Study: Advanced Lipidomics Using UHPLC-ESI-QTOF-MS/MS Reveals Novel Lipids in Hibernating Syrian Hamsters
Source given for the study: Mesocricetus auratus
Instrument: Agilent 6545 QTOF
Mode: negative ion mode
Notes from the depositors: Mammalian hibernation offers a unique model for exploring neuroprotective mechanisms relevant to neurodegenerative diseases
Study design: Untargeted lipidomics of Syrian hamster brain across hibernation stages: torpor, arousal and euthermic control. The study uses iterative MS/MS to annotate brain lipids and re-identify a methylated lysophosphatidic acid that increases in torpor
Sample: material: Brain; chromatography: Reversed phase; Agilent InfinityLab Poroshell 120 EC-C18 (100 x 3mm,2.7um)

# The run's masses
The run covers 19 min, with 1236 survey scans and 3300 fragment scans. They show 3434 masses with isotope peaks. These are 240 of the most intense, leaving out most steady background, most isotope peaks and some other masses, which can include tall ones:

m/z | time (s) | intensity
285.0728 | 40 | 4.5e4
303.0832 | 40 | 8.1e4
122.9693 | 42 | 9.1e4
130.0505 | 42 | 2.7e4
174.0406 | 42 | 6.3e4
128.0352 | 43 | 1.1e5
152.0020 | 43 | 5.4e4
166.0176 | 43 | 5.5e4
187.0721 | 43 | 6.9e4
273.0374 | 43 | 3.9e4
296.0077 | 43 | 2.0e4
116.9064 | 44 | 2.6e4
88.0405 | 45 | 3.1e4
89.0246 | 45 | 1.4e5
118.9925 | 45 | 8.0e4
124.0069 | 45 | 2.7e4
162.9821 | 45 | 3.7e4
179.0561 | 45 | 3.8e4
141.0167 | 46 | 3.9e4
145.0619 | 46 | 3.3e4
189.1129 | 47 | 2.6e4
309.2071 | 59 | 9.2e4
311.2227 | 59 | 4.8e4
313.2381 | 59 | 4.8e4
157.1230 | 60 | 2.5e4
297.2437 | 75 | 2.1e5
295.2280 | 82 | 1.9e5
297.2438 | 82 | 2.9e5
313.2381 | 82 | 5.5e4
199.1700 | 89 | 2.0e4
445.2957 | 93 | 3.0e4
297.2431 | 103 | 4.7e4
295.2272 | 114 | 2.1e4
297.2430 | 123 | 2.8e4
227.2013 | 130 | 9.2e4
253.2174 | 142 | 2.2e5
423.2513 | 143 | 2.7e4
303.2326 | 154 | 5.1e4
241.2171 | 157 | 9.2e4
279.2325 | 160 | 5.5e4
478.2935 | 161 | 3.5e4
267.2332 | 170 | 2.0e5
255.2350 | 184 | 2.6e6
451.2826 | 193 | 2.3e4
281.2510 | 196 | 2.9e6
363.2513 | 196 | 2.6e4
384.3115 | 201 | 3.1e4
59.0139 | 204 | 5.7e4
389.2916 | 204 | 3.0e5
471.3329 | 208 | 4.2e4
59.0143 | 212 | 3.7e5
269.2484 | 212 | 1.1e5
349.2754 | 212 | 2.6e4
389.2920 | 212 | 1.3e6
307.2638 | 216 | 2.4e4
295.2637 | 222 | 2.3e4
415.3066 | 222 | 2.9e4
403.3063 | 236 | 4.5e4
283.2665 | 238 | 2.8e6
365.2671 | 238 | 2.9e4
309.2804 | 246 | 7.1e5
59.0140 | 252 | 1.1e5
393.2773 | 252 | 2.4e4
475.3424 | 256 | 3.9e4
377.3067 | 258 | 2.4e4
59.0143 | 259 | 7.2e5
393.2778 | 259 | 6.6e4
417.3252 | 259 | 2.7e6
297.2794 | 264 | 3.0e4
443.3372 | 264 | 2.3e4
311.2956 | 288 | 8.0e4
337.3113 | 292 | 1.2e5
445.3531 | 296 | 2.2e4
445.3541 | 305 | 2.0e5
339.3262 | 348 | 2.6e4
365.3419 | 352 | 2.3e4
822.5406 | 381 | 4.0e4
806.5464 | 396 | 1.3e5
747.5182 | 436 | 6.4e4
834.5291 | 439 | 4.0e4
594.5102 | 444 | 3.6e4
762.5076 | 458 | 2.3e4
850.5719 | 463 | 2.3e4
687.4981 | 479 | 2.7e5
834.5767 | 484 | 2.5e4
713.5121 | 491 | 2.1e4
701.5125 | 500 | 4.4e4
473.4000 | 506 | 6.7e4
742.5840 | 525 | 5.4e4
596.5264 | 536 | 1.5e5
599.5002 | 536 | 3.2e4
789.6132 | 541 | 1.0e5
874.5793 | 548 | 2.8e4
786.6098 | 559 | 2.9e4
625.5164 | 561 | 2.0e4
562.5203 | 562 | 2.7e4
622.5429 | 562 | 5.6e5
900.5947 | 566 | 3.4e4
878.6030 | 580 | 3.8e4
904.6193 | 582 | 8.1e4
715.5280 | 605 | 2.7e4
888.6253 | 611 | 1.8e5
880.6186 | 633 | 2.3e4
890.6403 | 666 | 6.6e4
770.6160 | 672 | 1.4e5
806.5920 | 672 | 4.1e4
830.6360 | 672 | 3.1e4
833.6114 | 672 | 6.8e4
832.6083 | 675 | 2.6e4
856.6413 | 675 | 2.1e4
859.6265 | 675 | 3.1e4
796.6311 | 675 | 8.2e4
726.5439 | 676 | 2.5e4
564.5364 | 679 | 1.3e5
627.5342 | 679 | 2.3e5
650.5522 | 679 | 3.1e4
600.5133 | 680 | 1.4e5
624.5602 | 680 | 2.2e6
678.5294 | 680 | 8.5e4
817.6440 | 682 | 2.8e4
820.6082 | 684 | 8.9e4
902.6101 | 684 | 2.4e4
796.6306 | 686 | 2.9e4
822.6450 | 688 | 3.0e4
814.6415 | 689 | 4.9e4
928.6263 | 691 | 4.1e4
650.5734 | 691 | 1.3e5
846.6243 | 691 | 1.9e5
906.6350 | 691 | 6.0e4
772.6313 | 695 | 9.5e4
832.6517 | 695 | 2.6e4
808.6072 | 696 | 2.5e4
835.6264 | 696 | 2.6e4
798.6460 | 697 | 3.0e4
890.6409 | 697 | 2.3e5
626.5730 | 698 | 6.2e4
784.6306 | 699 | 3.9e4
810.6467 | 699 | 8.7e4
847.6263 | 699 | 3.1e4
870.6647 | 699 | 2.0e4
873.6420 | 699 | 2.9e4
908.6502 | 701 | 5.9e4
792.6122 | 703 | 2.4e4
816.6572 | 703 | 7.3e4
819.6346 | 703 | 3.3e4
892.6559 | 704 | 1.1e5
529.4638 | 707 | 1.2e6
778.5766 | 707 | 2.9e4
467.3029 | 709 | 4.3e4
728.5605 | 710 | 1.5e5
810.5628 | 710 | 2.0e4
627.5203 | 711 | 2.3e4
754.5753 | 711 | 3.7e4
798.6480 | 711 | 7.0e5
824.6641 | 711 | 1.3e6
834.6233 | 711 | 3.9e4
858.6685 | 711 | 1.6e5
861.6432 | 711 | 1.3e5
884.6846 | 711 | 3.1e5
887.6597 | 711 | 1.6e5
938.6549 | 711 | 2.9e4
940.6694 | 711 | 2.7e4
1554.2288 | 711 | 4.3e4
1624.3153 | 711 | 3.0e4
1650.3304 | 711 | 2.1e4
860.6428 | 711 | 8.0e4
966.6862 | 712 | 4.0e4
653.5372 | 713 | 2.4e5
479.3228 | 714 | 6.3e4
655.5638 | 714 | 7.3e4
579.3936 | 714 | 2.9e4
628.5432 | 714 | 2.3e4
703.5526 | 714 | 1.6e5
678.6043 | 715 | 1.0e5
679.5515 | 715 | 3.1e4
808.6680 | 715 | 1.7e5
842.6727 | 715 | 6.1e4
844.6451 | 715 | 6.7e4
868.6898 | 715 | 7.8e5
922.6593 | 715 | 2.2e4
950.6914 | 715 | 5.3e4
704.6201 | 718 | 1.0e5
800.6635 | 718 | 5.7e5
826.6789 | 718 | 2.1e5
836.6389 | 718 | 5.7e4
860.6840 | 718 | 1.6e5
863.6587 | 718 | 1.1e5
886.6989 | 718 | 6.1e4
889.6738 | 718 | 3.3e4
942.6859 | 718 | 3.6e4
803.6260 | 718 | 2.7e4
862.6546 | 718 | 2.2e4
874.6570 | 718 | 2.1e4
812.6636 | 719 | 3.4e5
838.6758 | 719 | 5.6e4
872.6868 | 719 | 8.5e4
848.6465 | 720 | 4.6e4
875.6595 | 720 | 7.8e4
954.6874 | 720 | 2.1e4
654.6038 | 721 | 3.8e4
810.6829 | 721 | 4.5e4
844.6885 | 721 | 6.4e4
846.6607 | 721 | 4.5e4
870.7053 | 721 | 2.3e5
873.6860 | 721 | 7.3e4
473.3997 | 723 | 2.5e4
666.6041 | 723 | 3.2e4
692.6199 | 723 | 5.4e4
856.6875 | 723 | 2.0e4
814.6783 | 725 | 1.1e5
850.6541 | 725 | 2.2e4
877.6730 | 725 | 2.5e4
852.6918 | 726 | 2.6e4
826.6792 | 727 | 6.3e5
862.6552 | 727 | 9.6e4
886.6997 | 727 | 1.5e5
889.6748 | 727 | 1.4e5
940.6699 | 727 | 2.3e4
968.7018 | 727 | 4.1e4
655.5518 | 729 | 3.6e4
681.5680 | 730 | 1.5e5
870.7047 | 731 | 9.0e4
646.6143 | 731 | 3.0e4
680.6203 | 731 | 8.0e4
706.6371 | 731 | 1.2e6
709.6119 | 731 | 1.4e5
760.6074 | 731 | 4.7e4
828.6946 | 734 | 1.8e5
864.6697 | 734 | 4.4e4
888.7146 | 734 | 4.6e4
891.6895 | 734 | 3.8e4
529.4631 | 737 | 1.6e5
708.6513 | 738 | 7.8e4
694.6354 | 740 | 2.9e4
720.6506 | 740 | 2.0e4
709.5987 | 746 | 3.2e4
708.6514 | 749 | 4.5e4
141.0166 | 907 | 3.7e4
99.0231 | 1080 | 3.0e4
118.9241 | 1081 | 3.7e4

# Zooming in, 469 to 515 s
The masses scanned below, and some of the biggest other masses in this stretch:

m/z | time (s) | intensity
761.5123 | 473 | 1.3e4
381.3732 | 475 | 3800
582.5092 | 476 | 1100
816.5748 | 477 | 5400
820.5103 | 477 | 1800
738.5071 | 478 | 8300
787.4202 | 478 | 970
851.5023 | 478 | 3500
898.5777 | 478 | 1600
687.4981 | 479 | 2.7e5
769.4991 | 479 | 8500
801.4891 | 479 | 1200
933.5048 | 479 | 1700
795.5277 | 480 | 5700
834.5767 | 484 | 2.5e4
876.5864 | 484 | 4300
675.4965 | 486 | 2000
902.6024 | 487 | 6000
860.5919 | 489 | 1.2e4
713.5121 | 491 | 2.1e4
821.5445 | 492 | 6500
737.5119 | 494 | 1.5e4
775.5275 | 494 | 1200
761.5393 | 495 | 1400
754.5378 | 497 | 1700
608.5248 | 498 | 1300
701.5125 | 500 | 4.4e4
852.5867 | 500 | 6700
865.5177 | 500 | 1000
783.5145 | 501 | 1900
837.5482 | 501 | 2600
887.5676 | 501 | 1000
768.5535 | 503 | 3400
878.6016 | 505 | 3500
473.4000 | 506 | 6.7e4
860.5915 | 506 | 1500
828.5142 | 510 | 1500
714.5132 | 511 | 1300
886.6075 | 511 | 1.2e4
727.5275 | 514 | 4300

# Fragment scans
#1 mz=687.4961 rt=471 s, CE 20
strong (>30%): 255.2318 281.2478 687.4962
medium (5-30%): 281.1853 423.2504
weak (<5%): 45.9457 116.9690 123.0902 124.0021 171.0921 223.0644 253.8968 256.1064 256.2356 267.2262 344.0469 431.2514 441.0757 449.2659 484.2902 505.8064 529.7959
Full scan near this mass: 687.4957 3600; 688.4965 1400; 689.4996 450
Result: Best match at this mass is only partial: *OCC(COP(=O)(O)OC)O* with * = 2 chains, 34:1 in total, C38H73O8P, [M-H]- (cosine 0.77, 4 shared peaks).

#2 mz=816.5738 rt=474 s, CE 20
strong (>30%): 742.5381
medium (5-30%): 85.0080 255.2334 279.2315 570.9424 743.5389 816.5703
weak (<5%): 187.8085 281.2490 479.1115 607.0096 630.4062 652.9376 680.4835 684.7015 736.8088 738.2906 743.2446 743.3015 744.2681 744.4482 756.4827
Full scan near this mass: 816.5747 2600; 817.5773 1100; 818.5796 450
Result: [M+CH3COO]- of PC 16:0_18:2, C42H80NO8P (rule-based lipid annotation).
Peak assignments: 816.5703 C44H83NO10P- (precursor); 742.5381 C41H77NO8P-; 279.2315 C18H31O2-; 255.2334 C16H31O2-

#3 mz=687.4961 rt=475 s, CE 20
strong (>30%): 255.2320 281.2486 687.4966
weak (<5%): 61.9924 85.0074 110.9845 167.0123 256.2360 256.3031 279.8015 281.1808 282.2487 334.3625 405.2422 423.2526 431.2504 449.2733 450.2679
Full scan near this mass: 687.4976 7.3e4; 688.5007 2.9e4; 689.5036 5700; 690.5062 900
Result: The ion is C38H72O8P-. Estimated probability 1.00. Class: Glycerophospholipids.
Peak assignments: 687.4966 C38H72O8P- (precursor); 423.2526 C20H40O7P-; 281.2486 C18H33O2-; 255.2320 C16H31O2-

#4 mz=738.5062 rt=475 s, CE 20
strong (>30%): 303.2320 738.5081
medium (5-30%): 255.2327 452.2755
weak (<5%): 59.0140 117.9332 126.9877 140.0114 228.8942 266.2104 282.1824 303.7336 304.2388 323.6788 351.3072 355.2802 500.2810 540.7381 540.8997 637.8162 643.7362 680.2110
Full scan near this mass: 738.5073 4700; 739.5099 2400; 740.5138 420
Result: Lipid: PE 16:0_20:4 (C41H74NO8P, [M-H]-). Double-bond positions are not determined.
Peak assignments: 738.5081 C41H73NO8P- (precursor); 452.2755 C21H43NO7P-; 304.2388 C20H32O2-•; 303.2320 C20H31O2-; 255.2327 C16H31O2-; 140.0114 C2H7NO4P-; 59.0140 C2H3O2-

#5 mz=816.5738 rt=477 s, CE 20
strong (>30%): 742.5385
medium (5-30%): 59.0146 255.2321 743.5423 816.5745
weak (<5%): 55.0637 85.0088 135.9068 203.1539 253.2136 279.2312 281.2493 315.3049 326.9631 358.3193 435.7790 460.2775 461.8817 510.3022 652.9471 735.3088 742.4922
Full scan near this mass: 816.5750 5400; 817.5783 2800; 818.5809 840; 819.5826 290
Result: Lipid PC 34:2 (C42H80NO8P, [M+CH3COO]-); chains and positions are not fixed. Estimated probability 0.92.
Peak assignments: 816.5745 C44H83NO10P- (precursor); 742.5385 C41H77NO8P-; 279.2312 C18H31O2-; 255.2321 C16H31O2-; 59.0146 C2H3O2-

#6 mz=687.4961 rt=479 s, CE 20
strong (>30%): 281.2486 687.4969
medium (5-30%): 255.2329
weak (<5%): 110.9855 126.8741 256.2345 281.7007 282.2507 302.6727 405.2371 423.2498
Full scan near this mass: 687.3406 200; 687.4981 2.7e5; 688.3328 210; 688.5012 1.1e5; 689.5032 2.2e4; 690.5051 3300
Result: The ion is C38H72O8P-. Estimated probability 1.00. Class: Glycerophospholipids.
Peak assignments: 687.4969 C38H72O8P- (precursor); 281.2486 C18H33O2-; 255.2329 C16H31O2-

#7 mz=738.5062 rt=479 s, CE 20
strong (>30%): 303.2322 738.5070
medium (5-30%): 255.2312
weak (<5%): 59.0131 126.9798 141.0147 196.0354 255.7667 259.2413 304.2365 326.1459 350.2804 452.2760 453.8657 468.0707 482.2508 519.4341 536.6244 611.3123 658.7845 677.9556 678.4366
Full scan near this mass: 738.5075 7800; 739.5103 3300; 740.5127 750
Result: Ion C41H73NO8P-, likely [M-H]- of C41H74NO8P; structure open. Estimated probability 0.96. Class: Glycerophospholipids.
Peak assignments: 738.5070 C41H73NO8P- (precursor); 452.2760 C21H43NO7P-; 303.2322 C20H31O2-; 255.2312 C16H31O2-

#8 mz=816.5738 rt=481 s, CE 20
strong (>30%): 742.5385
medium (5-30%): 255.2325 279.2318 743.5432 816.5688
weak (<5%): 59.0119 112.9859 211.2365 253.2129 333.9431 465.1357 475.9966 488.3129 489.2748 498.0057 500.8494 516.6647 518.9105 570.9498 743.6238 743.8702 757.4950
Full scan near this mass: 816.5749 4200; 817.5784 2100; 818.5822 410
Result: Fragments are those of a phosphatidylcholine. Mass fits PC 16:0_18:2, C42H80NO8P, as [M+CH3COO]-.
Peak assignments: 816.5688 C44H83NO10P- (precursor); 742.5385 C41H77NO8P-; 279.2318 C18H31O2-; 255.2325 C16H31O2-

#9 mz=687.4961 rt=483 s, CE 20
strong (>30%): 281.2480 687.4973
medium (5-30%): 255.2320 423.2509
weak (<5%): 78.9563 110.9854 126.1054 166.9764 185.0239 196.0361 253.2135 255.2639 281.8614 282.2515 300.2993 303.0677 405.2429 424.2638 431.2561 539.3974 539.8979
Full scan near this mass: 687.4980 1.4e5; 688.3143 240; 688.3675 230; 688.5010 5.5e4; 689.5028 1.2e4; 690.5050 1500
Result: The ion is C38H72O8P-. Estimated probability 1.00. Class: Glycerophospholipids.
Peak assignments: 687.4973 C38H72O8P- (precursor); 423.2509 C20H40O7P-; 281.2480 C18H33O2-; 255.2320 C16H31O2-; 110.9854 CH4O4P-

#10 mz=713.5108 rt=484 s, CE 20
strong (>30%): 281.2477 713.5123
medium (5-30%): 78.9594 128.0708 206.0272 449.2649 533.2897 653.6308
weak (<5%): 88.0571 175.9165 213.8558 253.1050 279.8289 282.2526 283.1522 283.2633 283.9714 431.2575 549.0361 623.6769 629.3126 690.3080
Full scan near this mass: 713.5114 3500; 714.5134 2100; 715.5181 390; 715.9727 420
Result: Ion C40H74O8P-, likely [M-H]- of C40H75O8P; structure open. Estimated probability 0.99.
Peak assignments: 713.5123 C40H74O8P- (precursor); 449.2649 C22H42O7P-; 431.2575 C22H40O6P-; 281.2477 C18H33O2-; 78.9594 O3P-

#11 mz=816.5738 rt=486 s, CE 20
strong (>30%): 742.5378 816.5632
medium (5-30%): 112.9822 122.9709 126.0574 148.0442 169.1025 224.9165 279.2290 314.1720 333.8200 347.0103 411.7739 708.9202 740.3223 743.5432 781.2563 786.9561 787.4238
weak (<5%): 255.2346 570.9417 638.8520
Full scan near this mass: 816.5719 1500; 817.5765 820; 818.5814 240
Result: Tentatively the lipid PC 34:2 (C42H80NO8P, [M+CH3COO]-). Estimated probability 0.58.
Peak assignments: 742.5378 C41H77NO8P-; 314.1720 C12H29NO6P-; 169.1025 C13H13-

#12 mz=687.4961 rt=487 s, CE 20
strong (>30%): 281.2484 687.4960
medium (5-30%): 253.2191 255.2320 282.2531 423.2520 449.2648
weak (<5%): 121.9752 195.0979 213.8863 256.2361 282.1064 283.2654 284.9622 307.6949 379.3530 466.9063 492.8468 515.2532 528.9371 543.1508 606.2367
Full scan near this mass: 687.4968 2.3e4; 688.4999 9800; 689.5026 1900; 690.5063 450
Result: Ion C38H72O8P-, likely [M-H]- of C38H73O8P; structure open. This scan alone may not settle the call. Estimated probability 0.75.
Peak assignments: 687.4960 C38H72O8P- (precursor); 449.2648 C22H42O7P-; 423.2520 C20H40O7P-; 281.2484 C18H33O2-; 255.2320 C16H31O2-
Ranked candidates for C38H73O8P [M-H]-: CCCCCCC=CCCCCCCCCCC(=O)OC(COC(=O)CCCCCCCCCCCCCCC)COP(=O)(O)OC: 0.15; CCCCCCC=CCCCCCCCC(=O)OC(COC(=O)CCCCCCCCCCCCCCC)COP(=O)(O)OCCC: 0.09; CCCCCCC=CCCCCCCCC(=O)OC(COC(=O)CCCCCCCCCCCCCCCCC)COP(=O)(O)OC: 0.09; CCCCCCCCC=CCCCCCCCC(=O)OC(COC(=O)CCCCCCCCCCCCCCC)COP(=O)(O)OC: 0.08; CCCCCCC=CCCCCCCCC(=O)OC(COC(=O)CCCCCCCCCCCCCCCC)COP(=O)(O)OCC: 0.03; something else: 0.56

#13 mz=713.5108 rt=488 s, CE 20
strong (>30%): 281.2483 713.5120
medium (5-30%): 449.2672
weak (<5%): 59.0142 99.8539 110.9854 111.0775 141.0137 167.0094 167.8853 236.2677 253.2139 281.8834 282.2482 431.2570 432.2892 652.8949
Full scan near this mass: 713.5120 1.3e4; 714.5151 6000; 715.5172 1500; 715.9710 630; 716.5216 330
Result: Tentatively CCCCCCCCC=CCCCCCCCC(=O)OCC(COP(=O)(O)OC)OC(=O)CCCCCCCC=CCCCCCCCC or a related isomer (C40H75O8P, [M-H]-). Estimated probability 0.65. Class: Glycerophospholipids.
Peak assignments: 713.5120 C40H74O8P- (precursor); 449.2672 C22H42O7P-; 431.2570 C22H40O6P-; 281.2483 C18H33O2-
Ranked candidates for C40H75O8P [M-H]-: CCCCCCCCC=CCCCCCCCC(=O)OCC(COP(=O)(O)OC)OC(=O)CCCCCCCC=CCCCCCCCC: 0.11; CCCCCCCC=CCCCCCCCC(=O)OCC(COP(=O)(O)OCC)OC(=O)CCCCCCCC=CCCCCCCCC: 0.06; CCCCCCC=CCCCCCCCCCC(=O)OC(COC(=O)CCCCCCCC=CCCCCCC)COP(=O)(O)OCCC: 0.05; something else: 0.78

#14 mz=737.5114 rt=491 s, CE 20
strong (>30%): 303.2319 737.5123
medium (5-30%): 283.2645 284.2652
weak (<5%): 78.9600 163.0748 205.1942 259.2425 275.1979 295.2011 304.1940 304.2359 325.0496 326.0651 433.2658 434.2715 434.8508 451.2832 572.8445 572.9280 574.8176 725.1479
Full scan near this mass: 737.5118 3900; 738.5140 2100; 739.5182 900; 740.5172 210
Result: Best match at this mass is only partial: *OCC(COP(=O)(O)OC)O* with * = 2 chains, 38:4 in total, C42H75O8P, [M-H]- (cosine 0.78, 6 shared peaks).

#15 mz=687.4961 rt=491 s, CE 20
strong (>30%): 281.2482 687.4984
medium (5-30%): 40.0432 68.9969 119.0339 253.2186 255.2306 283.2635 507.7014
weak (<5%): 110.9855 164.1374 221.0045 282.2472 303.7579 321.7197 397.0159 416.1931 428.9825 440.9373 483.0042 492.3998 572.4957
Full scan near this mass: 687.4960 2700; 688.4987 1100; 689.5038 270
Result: Ion C38H72O8P-, likely [M-H]- of C38H73O8P; structure open. Estimated probability 0.99. Class: Glycerophospholipids.
Peak assignments: 687.4984 C38H72O8P- (precursor); 283.2635 C18H35O2-; 281.2482 C18H33O2-; 119.0339 C4H7O4-; 110.9855 CH4O4P-
Ranked candidates for C38H73O8P [M-H]-: CCCCCCC=CCCCCCCCCCC(=O)OC(COC(=O)CCCCCCCCCCCCCCC)COP(=O)(O)OC: 0.29; CCCCCCC=CCCCCCCCC(=O)OC(COC(=O)CCCCCCCCCCCCCCCCC)COP(=O)(O)OC: 0.17; CCCCCCCCC=CCCCCCCCC(=O)OC(COC(=O)CCCCCCCCCCCCCCC)COP(=O)(O)OC: 0.13; something else: 0.41

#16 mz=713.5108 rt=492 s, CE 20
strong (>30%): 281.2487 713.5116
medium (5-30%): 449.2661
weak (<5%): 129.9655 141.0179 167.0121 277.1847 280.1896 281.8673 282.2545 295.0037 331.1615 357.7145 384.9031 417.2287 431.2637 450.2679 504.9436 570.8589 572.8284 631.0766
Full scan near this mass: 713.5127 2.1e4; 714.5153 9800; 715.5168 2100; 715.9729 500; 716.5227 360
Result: Tentatively CCCCCCCCC=CCCCCCCCC(=O)OCC(COP(=O)(O)OC)OC(=O)CCCCCCCC=CCCCCCCCC or a related isomer (C40H75O8P, [M-H]-). Estimated probability 0.65. Class: Glycerophospholipids.
Peak assignments: 713.5116 C40H74O8P- (precursor); 449.2661 C22H42O7P-; 281.2487 C18H33O2-
Ranked candidates for C40H75O8P [M-H]-: CCCCCCCCC=CCCCCCCCC(=O)OCC(COP(=O)(O)OC)OC(=O)CCCCCCCC=CCCCCCCCC: 0.11; CCCCCCCC=CCCCCCCCC(=O)OCC(COP(=O)(O)OCC)OC(=O)CCCCCCCC=CCCCCCCCC: 0.06; CCCCCCC=CCCCCCCCCCC(=O)OC(COC(=O)CCCCCCCC=CCCCCCC)COP(=O)(O)OCCC: 0.05; something else: 0.78

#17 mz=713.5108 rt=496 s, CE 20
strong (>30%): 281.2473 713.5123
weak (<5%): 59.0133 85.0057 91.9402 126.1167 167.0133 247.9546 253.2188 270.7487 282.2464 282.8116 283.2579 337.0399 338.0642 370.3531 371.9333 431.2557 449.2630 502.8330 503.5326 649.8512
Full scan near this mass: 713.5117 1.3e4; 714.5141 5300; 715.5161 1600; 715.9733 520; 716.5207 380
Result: Ion C40H74O8P-, likely [M-H]- of C40H75O8P; structure open. Estimated probability 0.93. Class: Glycerophospholipids.
Peak assignments: 713.5123 C40H74O8P- (precursor); 431.2557 C22H40O6P-; 281.2473 C18H33O2-; 85.0057 H6O3P-; 59.0133 C2H3O2-
Ranked candidates for C40H75O8P [M-H]-: CCCCCCCCC=CCCCCCCCC(=O)OCC(COP(=O)(O)OC)OC(=O)CCCCCCCC=CCCCCCCCC: 0.14; CCCCCCCC=CCCCCCCCC(=O)OC(COC(=O)CCCCCCCC=CCCCCCCCC)COP(=O)(O)OCC (in silico): 0.03; something else: 0.83

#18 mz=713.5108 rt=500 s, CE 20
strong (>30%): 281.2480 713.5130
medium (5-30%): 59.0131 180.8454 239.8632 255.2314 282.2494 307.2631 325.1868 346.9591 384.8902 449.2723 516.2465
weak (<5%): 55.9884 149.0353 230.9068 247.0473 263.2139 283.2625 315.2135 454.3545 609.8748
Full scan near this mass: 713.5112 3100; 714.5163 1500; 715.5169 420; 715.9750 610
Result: Ion C40H74O8P-, likely [M-H]- of C40H75O8P; structure open.

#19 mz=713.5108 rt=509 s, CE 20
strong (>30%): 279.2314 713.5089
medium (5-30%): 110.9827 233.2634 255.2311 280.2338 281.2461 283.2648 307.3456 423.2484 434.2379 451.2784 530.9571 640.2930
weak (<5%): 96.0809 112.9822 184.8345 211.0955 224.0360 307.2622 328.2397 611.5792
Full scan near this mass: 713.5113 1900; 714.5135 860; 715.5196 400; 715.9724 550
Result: Ion C40H74O8P-, likely [M-H]- of C40H75O8P; structure open.

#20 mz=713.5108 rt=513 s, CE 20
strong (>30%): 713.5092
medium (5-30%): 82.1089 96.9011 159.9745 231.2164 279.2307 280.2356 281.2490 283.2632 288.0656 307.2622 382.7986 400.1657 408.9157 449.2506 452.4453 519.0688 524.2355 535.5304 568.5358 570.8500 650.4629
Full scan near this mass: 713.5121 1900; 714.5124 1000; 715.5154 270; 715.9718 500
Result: Tentative composition C40H74O8P-.

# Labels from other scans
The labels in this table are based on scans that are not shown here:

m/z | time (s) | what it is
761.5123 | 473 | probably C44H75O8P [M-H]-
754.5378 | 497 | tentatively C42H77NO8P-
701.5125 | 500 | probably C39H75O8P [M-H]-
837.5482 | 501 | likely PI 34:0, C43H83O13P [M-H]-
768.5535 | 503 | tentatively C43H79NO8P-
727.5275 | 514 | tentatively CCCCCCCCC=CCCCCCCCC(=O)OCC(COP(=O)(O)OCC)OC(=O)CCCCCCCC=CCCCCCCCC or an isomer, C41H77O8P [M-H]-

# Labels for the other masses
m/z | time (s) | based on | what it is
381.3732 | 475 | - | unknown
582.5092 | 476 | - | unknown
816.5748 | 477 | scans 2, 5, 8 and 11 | PC 16:0_18:2, C42H80NO8P [M+CH3COO]-
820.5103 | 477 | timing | probably [M-H+CH3COONa]- of the molecule that gives 738.5071 (PE 16:0_20:4)
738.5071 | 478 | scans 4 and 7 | PE 16:0_20:4, C41H74NO8P [M-H]-
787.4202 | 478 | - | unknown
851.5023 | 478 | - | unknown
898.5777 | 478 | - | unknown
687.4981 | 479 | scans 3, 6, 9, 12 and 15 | probably C38H73O8P [M-H]-
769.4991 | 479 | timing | probably [M-H+CH3COONa]- of the molecule that gives 687.4981 (C38H73O8P)
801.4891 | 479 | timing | probably [M+CF3COO]- of the molecule that gives 687.4981 (C38H73O8P)
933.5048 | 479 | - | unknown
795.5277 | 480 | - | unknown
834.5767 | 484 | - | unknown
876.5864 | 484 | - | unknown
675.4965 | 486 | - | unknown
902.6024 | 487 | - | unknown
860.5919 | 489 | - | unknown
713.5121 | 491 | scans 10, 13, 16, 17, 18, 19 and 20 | tentatively CCCCCCCCC=CCCCCCCCC(=O)OCC(COP(=O)(O)OC)OC(=O)CCCCCCCC=CCCCCCCCC or an isomer, C40H75O8P [M-H]-
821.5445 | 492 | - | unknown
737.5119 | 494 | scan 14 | unknown
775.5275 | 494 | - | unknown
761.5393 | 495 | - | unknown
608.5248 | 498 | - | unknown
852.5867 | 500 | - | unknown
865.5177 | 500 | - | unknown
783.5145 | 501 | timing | probably [M-H+CH3COONa]- of the molecule that gives 701.5125 (C39H75O8P)
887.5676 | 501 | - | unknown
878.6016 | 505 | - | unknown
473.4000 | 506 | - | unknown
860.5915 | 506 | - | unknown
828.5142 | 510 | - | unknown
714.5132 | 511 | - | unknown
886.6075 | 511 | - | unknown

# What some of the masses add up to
- At 478 s, 2 masses probably come from one molecule, PE 16:0_20:4 (C41H74NO8P): 738.5071 [M-H]- and 820.5103 [M-H+CH3COONa]-.
- At 479 s, 3 masses probably come from one molecule, C38H73O8P: 687.4981 [M-H]-, 769.4991 [M-H+CH3COONa]- and 801.4891 [M+CF3COO]-.
- At 500 s, 2 masses probably come from one molecule, C39H75O8P: 701.5125 [M-H]- and 783.5145 [M-H+CH3COONa]-.